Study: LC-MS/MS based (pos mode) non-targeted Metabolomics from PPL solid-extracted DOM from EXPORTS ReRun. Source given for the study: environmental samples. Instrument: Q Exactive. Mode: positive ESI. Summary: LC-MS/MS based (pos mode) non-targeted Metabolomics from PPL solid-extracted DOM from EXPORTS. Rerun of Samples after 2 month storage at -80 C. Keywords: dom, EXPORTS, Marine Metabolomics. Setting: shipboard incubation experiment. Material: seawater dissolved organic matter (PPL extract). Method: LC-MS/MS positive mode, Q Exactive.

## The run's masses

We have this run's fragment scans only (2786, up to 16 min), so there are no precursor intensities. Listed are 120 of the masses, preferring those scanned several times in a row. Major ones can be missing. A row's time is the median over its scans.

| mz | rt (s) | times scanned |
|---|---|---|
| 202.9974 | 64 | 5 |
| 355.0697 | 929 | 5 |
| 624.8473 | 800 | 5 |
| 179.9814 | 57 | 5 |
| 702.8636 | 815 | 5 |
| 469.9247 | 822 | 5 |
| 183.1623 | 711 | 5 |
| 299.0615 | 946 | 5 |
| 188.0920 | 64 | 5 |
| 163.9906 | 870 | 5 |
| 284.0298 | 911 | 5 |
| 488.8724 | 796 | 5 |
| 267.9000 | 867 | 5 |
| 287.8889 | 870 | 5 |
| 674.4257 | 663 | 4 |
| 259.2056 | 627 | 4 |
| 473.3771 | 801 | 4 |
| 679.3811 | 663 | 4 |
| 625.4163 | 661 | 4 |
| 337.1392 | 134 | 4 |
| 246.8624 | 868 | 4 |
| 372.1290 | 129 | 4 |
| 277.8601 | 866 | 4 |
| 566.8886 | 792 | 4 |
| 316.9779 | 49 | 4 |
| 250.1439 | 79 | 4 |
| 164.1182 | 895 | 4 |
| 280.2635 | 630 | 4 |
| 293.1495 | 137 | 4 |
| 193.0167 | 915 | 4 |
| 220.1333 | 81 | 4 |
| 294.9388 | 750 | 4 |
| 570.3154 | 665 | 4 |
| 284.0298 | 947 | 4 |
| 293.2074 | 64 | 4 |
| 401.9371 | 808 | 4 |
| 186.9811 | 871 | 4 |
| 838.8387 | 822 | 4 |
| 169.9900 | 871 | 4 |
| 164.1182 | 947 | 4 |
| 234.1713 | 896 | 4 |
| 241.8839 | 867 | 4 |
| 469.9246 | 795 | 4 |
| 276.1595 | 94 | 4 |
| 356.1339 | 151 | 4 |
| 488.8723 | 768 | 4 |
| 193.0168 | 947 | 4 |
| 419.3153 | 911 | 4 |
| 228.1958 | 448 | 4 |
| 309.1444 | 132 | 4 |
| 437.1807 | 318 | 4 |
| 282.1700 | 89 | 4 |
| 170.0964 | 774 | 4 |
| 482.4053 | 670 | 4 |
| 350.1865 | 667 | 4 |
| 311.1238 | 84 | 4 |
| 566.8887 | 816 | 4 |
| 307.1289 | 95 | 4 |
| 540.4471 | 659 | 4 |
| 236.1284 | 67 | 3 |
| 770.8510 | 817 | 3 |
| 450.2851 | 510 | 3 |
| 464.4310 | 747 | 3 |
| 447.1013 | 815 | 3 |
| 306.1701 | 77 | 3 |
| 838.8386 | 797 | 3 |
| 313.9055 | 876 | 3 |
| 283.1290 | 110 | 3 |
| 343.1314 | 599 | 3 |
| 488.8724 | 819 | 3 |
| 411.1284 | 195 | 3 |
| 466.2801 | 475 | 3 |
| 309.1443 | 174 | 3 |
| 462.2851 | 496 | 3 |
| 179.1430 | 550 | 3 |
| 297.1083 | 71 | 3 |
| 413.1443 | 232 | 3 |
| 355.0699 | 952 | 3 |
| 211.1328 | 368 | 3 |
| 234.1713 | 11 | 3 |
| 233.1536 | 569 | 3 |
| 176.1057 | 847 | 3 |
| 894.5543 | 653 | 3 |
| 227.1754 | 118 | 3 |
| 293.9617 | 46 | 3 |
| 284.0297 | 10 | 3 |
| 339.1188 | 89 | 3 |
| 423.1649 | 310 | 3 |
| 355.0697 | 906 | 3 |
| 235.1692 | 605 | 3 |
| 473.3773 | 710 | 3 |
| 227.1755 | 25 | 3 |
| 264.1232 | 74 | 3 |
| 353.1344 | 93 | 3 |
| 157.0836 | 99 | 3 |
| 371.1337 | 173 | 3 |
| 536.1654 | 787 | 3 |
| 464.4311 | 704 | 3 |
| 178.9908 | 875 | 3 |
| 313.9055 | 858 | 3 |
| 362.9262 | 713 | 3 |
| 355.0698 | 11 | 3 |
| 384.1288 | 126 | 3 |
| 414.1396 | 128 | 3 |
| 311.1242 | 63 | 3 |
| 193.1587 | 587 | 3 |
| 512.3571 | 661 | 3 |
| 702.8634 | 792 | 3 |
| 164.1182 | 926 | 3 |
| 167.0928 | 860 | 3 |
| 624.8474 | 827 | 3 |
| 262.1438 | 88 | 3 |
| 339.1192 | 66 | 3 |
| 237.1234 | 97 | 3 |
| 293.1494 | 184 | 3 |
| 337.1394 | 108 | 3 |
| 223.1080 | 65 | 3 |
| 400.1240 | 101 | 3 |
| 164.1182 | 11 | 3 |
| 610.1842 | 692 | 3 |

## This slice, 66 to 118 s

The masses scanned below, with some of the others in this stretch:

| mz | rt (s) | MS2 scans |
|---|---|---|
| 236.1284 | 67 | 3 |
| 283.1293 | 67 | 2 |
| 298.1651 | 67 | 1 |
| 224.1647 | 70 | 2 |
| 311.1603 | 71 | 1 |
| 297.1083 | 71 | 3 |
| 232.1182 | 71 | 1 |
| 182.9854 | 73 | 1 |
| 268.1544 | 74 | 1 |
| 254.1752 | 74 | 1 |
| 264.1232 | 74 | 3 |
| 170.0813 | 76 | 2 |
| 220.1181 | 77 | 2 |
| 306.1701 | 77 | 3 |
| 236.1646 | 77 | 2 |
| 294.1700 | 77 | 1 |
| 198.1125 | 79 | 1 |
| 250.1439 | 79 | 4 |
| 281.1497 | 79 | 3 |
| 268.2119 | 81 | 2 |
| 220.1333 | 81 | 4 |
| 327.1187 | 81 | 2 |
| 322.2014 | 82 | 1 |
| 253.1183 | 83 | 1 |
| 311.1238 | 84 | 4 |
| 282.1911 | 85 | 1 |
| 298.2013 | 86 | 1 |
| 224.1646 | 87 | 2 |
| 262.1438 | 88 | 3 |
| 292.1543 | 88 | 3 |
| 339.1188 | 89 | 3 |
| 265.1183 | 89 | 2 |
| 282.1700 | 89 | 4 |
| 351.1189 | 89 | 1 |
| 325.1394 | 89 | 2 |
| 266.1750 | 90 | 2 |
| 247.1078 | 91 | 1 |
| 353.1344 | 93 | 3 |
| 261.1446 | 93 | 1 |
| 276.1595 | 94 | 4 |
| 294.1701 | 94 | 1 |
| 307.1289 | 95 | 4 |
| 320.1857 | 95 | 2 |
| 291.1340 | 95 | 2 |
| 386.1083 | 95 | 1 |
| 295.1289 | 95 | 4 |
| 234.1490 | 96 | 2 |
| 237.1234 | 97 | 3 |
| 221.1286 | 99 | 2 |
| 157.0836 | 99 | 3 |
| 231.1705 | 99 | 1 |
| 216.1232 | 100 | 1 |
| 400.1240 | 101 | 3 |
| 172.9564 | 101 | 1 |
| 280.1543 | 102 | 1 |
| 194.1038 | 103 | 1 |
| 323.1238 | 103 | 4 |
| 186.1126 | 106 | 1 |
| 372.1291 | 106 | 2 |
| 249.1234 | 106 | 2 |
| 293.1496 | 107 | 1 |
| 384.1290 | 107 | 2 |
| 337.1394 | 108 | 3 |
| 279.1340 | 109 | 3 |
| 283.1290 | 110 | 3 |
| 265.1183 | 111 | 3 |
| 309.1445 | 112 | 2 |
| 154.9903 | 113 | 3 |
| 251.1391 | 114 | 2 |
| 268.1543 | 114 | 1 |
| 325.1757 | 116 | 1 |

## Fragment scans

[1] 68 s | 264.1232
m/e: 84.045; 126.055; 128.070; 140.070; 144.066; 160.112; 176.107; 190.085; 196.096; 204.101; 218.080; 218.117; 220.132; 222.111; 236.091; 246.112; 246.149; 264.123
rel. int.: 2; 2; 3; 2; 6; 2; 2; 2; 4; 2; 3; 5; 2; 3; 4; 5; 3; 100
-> C14H18NO4+; most likely C14H17NO4 as [M+H]+. No structure assigned. Estimated probability 0.70.
Peaks: 264.123 = C14H18NO4+ precursor | 246.112 = C14H16NO3+ | 196.096 = C10H14NO3+ | 176.107 = C11H14NO+ | 160.112 = C11H14N+ | 144.066 = C6H10NO3+ | 140.070 = C7H10NO2+ | 128.070 = C6H10NO2+ | 126.055 = C6H8NO2+ | 84.045 = C4H6NO+

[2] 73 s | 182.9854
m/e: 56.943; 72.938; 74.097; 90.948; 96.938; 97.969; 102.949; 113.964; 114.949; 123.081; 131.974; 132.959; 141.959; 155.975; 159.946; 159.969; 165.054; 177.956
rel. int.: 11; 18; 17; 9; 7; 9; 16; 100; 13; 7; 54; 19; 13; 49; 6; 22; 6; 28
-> Reads as inorganic or metal-containing ion. Estimated probability 0.80.

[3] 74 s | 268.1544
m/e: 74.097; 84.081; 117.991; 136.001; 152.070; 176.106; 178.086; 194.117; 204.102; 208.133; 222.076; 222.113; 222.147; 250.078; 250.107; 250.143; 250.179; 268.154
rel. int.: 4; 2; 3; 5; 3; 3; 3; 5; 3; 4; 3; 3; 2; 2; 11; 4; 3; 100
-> The ion is C14H22NO4+. A better scan would help confirm this.

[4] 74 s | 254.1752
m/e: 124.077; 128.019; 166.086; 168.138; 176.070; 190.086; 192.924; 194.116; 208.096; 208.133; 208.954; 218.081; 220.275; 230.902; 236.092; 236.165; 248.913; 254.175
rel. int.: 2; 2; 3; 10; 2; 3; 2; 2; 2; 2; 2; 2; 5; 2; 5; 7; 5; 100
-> Best ion formula, uncertain: C14H24NO3+.

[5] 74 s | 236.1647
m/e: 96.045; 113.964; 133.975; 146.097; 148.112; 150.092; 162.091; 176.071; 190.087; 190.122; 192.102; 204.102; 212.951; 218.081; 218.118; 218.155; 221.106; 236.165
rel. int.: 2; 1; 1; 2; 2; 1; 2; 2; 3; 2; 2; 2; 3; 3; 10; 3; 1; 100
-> Best ion formula, uncertain: C14H22NO2+. A better scan would help confirm this.

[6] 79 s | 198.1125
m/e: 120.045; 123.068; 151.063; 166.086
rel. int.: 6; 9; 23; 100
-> C10H16NO3+; most likely C10H15NO3 as [M+H]+. No structure assigned. Estimated probability 0.98.
Peaks: 166.086 = C9H12NO2+ | 151.063 = C8H9NO2+• | 120.045 = C7H6NO+

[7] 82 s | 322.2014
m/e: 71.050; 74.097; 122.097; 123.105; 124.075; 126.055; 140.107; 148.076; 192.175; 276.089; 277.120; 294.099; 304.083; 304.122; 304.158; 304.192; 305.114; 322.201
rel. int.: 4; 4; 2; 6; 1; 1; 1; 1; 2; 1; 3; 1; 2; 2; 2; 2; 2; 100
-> The ion is C18H28NO4+. Estimated probability 0.96.
Peaks: 322.201 = C18H28NO4+ precursor | 304.192 = C18H26NO3+ | 192.175 = C13H22N+ | 148.076 = C9H10NO+ | 140.107 = C8H14NO+ | 126.055 = C6H8NO2+ | 124.075 = C7H10NO+ | 122.097 = C8H12N+ | 74.097 = C4H12N+ | 71.050 = C4H7O+

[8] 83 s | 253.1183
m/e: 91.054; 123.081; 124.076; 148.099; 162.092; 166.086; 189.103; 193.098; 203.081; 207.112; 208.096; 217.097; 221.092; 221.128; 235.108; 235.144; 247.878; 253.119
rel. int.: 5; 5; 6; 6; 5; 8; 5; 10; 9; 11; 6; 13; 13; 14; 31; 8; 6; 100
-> C12H17N2O4+; most likely C12H16N2O4 as [M+H]+. No structure assigned. Estimated probability 0.83.
Possible structures for C12H16N2O4 [M+H]+ (probability): 3-ethyl-2,5-pyrazinedipropanoic acid, CCc1nc(CCC(=O)O)cnc1CCC(=O)O 40% | N-[2-(3-Pyridyl)-ethyl]-glutamic acid, O=C(O)CCC(NCCc1cccnc1)C(=O)O 4% | none of these 56%
Peaks: 253.119 = C12H17N2O4+ precursor | 235.108 = C12H15N2O3+ | 221.092 = C11H13N2O3+ | 217.097 = C12H13N2O2+ | 207.112 = C11H15N2O2+ | 203.081 = C11H11N2O2+ | 193.098 = C10H13N2O2+ | 189.103 = C11H13N2O+ | 166.086 = C9H12NO2+ | 162.092 = C10H12NO+ | 148.099 = C9H12N2+• | 124.076 = C7H10NO+ | 123.081 = C8H11O+ | 91.054 = C7H7+

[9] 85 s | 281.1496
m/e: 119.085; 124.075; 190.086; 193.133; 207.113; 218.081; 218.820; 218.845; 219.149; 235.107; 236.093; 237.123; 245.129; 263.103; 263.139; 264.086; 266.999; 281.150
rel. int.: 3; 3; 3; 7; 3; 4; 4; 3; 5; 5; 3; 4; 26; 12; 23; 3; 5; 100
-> The ion is C14H21N2O4+. Estimated probability 0.97.
Peaks: 281.150 = C14H21N2O4+ precursor | 263.139 = C14H19N2O3+ | 245.129 = C14H17N2O2+ | 237.123 = C12H17N2O3+ | 236.093 = C12H14NO4+ | 219.149 = C13H19N2O+ | 207.113 = C11H15N2O2+ | 193.133 = C11H17N2O+ | 124.075 = C7H10NO+ | 119.085 = C9H11+

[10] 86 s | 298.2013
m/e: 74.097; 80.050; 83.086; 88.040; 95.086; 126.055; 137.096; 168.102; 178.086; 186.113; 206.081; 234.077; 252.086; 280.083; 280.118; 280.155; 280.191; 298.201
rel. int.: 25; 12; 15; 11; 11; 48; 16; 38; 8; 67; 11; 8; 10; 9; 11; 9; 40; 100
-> The ion is C16H28NO4+. Estimated probability 1.00.
Peaks: 298.201 = C16H28NO4+ precursor | 280.191 = C16H26NO3+ | 186.113 = C9H16NO3+ | 168.102 = C9H14NO2+ | 137.096 = C9H13O+ | 126.055 = C6H8NO2+ | 95.086 = C7H11+ | 88.040 = C3H6NO2+ | 83.086 = C6H11+ | 80.050 = C5H6N+ | 74.097 = C4H12N+

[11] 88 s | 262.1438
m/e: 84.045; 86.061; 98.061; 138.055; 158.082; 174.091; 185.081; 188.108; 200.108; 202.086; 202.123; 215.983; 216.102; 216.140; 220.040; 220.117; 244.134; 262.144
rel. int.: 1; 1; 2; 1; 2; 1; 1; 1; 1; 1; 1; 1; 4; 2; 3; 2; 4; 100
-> The ion is C15H20NO3+. Estimated probability 0.99.
Possible structures for C15H19NO3 [M+H]+ (probability): 2-(hex-2-enoylamino)-3-phenylpropanoic acid, CCCC=CC(=O)NC(Cc1ccccc1)C(=O)O (in silico) 11% | CC1=C2C3OC(=O)C(C)C3CCC2(C)C=CC1=NO 8% | none of these 81%
Peaks: 262.144 = C15H20NO3+ precursor | 244.134 = C15H18NO2+ | 216.140 = C14H18NO+ | 216.102 = C13H14NO2+ | 202.123 = C13H16NO+ | 202.086 = C12H12NO2+ | 200.108 = C13H14NO+ | 188.108 = C12H14NO+ | 174.091 = C11H12NO+ | 158.082 = C7H12NO3+ | 138.055 = C7H8NO2+ | 98.061 = C5H8NO+ | 86.061 = C4H8NO+ | 84.045 = C4H6NO+

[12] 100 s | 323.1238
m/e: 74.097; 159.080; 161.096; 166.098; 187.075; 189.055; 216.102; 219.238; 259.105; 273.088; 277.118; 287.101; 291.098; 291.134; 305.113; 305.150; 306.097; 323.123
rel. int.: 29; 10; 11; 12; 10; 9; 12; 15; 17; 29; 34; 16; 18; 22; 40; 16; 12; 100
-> The ion is C15H19N2O6+. Estimated probability 0.99.
Peaks: 323.123 = C15H19N2O6+ precursor | 306.097 = C15H16NO6+ | 291.098 = C14H15N2O5+ | 277.118 = C14H17N2O4+ | 273.088 = C14H13N2O4+ | 259.105 = C11H17NO6+• | 216.102 = C13H14NO2+ | 189.055 = C11H9O3+ | 161.096 = C11H13O+ | 159.080 = C11H11O+ | 74.097 = C4H12N+

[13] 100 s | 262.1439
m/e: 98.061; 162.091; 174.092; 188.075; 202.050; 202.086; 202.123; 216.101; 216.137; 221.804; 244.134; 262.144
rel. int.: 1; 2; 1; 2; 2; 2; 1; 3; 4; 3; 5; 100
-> The ion is C15H20NO3+.

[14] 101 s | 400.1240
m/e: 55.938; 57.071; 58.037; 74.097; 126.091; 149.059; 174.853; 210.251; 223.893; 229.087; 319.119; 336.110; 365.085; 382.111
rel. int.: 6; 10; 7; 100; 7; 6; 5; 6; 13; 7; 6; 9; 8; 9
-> Ranked ion formulas (unconfirmed): C14H24N3NaO7P+, score 0.60. If right, neutral C14H24N3O7P, [M+Na]+. If C14H24N3NaO7P+: assigned ions: 336.110 C13H20N3NaO4P+, 126.091 C7H12NO+, 74.097 C4H12N+, 57.071 C4H9+. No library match.

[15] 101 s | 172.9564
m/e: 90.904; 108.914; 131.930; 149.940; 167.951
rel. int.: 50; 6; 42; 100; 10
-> Reads as inorganic or metal-containing ion. Estimated probability 0.80.

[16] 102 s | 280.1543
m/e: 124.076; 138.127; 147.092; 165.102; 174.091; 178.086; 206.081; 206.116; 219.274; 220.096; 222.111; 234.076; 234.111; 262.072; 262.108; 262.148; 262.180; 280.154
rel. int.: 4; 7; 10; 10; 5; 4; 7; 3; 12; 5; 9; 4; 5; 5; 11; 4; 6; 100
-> Best ion formula, uncertain: C15H22NO4+.

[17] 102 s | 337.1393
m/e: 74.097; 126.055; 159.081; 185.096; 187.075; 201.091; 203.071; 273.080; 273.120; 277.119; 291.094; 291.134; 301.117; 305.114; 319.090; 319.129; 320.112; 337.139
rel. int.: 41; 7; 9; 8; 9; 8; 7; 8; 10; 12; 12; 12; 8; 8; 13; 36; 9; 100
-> Best ion formula, uncertain: C16H21N2O6+. A better scan would help confirm this. Estimated probability 0.82.
Peaks: 337.139 = C16H21N2O6+ precursor | 319.129 = C16H19N2O5+ | 305.114 = C15H17N2O5+ | 291.134 = C15H19N2O4+ | 277.119 = C14H17N2O4+ | 203.071 = C12H11O3+ | 201.091 = C13H13O2+ | 187.075 = C12H11O2+ | 185.096 = C13H13O+ | 159.081 = C11H11O+ | 126.055 = C6H8NO2+ | 74.097 = C4H12N+

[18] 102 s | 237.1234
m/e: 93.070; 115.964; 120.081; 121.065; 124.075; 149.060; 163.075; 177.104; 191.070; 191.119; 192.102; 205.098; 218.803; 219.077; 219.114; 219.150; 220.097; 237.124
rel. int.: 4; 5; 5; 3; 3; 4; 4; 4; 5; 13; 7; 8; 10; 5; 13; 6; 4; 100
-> C12H17N2O3+; most likely C12H16N2O3 as [M+H]+. No structure assigned. Estimated probability 0.71.
Possible structures for C12H16N2O3 [M+H]+ (probability): Cyclobarbital, CCC1(C2=CCCCC2)C(=O)NC(=O)NC1=O 30% | none of these 70%
Peaks: 237.124 = C12H17N2O3+ precursor | 220.097 = C12H14NO3+ | 219.114 = C12H15N2O2+ | 205.098 = C11H13N2O2+ | 192.102 = C11H14NO2+ | 191.070 = C11H11O3+ | 177.104 = C10H13N2O+ | 149.060 = C9H9O2+ | 124.075 = C7H10NO+ | 121.065 = C8H9O+ | 120.081 = C8H10N+ | 93.070 = C7H9+

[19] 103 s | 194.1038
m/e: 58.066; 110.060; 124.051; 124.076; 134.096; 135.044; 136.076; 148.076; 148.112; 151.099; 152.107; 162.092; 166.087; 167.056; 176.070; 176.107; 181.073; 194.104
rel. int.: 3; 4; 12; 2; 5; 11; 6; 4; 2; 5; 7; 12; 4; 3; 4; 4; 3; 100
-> C8H12N5O+; most likely C8H11N5O as [M+H]+. No structure assigned.

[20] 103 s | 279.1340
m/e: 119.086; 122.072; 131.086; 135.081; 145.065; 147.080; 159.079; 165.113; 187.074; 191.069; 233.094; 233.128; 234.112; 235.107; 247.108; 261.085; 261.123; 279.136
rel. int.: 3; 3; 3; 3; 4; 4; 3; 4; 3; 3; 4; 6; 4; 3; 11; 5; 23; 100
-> Best ion formula, uncertain: C14H19N2O4+. Estimated probability 0.76.
Peaks: 279.136 = C14H19N2O4+ precursor | 247.108 = C13H15N2O3+ | 234.112 = C13H16NO3+ | 233.094 = C12H13N2O3+ | 147.080 = C10H11O+ | 145.065 = C10H9O+ | 135.081 = C9H11O+ | 131.086 = C10H11+ | 119.086 = C9H11+

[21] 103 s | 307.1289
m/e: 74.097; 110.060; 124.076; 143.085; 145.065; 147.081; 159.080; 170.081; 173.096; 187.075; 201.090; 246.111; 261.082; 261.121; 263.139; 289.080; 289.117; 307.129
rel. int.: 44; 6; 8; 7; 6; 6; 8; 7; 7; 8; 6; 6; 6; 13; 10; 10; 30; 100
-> Best ion formula, uncertain: C15H19N2O5+. Estimated probability 0.80.
Peaks: 307.129 = C15H19N2O5+ precursor | 187.075 = C12H11O2+ | 173.096 = C12H13O+ | 170.081 = C8H12NO3+ | 159.080 = C11H11O+ | 147.081 = C10H11O+ | 145.065 = C10H9O+ | 143.085 = C11H11+ | 124.076 = C7H10NO+ | 110.060 = C6H8NO+ | 74.097 = C4H12N+

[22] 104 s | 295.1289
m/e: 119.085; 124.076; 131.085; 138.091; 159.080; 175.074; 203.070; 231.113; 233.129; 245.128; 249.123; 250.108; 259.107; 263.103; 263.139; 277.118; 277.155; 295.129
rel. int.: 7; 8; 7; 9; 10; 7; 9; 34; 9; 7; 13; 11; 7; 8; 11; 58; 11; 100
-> The ion is C14H19N2O5+.

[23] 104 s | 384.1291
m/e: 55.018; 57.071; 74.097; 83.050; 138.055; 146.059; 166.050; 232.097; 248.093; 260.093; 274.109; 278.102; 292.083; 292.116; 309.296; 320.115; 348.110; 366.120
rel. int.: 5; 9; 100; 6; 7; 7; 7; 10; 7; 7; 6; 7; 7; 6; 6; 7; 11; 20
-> Best ion formula, uncertain: C17H22NO9+. A better scan would help confirm this. Estimated probability 0.85.
Peaks: 366.120 = C17H20NO8+ | 292.083 = C14H14NO6+ | 248.093 = C13H14NO4+ | 232.097 = C13H14NO3+ | 166.050 = C8H8NO3+ | 138.055 = C7H8NO2+ | 83.050 = C5H7O+ | 74.097 = C4H12N+ | 57.071 = C4H9+ | 55.018 = C3H3O+

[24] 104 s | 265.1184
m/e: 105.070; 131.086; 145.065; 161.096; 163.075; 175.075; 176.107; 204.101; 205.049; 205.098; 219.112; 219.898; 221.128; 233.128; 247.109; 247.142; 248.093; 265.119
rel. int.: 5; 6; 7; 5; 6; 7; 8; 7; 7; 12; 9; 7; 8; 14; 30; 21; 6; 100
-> Best ion formula, uncertain: C13H17N2O4+. Estimated probability 0.84.
Peaks: 265.119 = C13H17N2O4+ precursor | 248.093 = C13H14NO4+ | 247.109 = C13H15N2O3+ | 221.128 = C12H17N2O2+ | 205.098 = C11H13N2O2+ | 205.049 = C11H9O4+ | 176.107 = C11H14NO+ | 175.075 = C11H11O2+ | 163.075 = C10H11O2+ | 161.096 = C11H13O+ | 145.065 = C10H9O+ | 131.086 = C10H11+ | 105.070 = C8H9+

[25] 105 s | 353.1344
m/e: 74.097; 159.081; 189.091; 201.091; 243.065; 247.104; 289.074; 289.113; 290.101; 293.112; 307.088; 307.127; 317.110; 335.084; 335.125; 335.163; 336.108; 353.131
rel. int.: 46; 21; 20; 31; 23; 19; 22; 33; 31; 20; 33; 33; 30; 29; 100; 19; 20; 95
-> Neutral losses: NH3 to 336.108, H2O to 335.125. Fragments with one fitting formula: 159.081 C11H11O+, 74.097 C4H12N+. Formula: undetermined. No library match.

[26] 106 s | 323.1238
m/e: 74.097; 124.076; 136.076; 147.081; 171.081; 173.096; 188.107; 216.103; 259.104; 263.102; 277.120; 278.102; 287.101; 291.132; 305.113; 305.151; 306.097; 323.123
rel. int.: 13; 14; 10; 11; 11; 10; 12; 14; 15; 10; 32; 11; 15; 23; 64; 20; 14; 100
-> Neutral losses: NH3 to 306.097, H2O to 305.113, CH2O2 to 277.120. Fragments with one fitting formula: 173.096 C12H13O+, 136.076 C8H10NO+, 124.076 C7H10NO+, 74.097 C4H12N+. Commonly read as 136.076 (tyrosine immonium), though other structures fit. Formula: undetermined. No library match.

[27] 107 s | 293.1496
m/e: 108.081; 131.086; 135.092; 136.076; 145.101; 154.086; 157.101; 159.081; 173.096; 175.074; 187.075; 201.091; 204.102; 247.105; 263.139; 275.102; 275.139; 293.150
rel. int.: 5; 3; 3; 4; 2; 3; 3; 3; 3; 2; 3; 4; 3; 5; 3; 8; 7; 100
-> The ion is C15H21N2O4+. Estimated probability 0.94.
Peaks: 293.150 = C15H21N2O4+ precursor | 275.139 = C15H19N2O3+ | 263.139 = C14H19N2O3+ | 204.102 = C12H14NO2+ | 201.091 = C13H13O2+ | 187.075 = C12H11O2+ | 173.096 = C12H13O+ | 159.081 = C11H11O+ | 157.101 = C12H13+ | 154.086 = C8H12NO2+ | 145.101 = C11H13+ | 136.076 = C8H10NO+ | 135.092 = C8H11N2+ | 131.086 = C10H11+ | 108.081 = C7H10N+

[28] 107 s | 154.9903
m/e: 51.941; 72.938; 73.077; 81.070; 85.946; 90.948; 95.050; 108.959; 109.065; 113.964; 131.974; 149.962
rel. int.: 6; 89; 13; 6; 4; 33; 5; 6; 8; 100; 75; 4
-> Reads as inorganic or metal-containing ion. Estimated probability 0.80.

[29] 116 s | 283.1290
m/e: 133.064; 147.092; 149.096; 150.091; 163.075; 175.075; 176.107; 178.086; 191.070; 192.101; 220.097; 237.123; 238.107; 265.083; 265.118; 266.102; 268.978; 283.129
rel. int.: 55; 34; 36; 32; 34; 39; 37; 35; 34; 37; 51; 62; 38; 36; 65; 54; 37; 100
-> The ion is C13H19N2O5+. Estimated probability 0.99.
Peaks: 283.129 = C13H19N2O5+ precursor | 265.118 = C13H17N2O4+ | 238.107 = C12H16NO4+ | 237.123 = C12H17N2O3+ | 220.097 = C12H14NO3+ | 176.107 = C11H14NO+ | 175.075 = C11H11O2+ | 150.091 = C9H12NO+ | 149.096 = C10H13O+ | 147.092 = C9H11N2+ | 133.064 = C9H9O+

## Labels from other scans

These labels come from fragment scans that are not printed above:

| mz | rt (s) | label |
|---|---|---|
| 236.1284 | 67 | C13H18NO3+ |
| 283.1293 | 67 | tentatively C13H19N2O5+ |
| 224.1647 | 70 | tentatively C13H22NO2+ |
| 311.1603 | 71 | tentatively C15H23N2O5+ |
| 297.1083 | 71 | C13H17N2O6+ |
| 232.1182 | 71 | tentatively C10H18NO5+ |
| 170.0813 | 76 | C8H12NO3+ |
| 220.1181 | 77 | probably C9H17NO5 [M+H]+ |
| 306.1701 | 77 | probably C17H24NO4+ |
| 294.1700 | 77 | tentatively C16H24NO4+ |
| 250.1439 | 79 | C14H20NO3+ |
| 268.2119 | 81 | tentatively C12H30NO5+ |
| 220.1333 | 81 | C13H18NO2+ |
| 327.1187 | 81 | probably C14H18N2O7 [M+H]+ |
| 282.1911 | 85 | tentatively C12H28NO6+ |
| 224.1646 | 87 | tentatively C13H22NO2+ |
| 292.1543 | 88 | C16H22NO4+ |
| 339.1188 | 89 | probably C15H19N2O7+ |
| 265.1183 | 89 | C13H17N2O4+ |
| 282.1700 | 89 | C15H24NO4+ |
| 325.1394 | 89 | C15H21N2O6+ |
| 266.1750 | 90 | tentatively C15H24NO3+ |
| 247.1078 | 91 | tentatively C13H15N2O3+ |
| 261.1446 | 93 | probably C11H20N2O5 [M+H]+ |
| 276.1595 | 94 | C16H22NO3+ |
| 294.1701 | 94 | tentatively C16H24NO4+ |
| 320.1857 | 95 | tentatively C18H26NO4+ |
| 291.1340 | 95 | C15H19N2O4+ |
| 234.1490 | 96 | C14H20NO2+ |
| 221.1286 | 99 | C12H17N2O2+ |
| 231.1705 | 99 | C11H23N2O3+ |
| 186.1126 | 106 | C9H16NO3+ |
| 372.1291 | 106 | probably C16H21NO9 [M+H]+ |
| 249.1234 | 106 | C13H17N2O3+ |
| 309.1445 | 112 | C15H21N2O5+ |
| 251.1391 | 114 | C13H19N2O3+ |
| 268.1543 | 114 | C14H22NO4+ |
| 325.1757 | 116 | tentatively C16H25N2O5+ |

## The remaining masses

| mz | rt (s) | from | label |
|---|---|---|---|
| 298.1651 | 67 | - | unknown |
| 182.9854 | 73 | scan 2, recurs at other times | probably an inorganic or metal-containing ion (perhaps background, or a peak's tail) |
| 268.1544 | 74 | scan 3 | probably C14H22NO4+ |
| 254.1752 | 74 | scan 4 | tentatively C14H24NO3+ |
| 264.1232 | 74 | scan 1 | probably C14H17NO4 [M+H]+ |
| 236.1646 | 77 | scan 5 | tentatively C14H22NO2+ |
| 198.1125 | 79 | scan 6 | probably C10H15NO3 [M+H]+ |
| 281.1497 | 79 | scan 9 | C14H21N2O4+ |
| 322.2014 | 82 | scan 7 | C18H28NO4+ |
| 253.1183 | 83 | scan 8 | probably C12H16N2O4 [M+H]+ |
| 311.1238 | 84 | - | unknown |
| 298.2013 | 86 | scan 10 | C16H28NO4+ |
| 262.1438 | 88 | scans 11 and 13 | C15H20NO3+ |
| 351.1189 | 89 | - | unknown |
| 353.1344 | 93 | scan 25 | unknown |
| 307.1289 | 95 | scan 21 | tentatively C15H19N2O5+ |
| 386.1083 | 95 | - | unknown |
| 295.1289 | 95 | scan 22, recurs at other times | probably C14H19N2O5+ (perhaps background, or a peak's tail) |
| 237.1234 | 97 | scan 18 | probably C12H16N2O3 [M+H]+ |
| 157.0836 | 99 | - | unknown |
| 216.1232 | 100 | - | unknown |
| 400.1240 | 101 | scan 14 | unknown |
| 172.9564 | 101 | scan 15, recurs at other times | probably an inorganic or metal-containing ion (perhaps background, or a peak's tail) |
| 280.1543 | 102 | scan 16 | tentatively C15H22NO4+ |
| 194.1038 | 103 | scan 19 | probably C8H11N5O [M+H]+ |
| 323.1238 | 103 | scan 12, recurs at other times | C15H19N2O6+ (perhaps background, or a peak's tail) |
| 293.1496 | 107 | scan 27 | C15H21N2O4+ |
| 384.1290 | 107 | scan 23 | tentatively C17H22NO9+ |
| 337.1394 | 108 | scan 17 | tentatively C16H21N2O6+ |
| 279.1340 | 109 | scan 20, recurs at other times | tentatively C14H19N2O4+ (perhaps background, or a peak's tail) |
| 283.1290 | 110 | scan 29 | C13H19N2O5+ |
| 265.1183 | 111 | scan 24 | tentatively C13H17N2O4+ |
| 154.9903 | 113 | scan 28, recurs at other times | probably an inorganic or metal-containing ion (perhaps background, or a peak's tail) |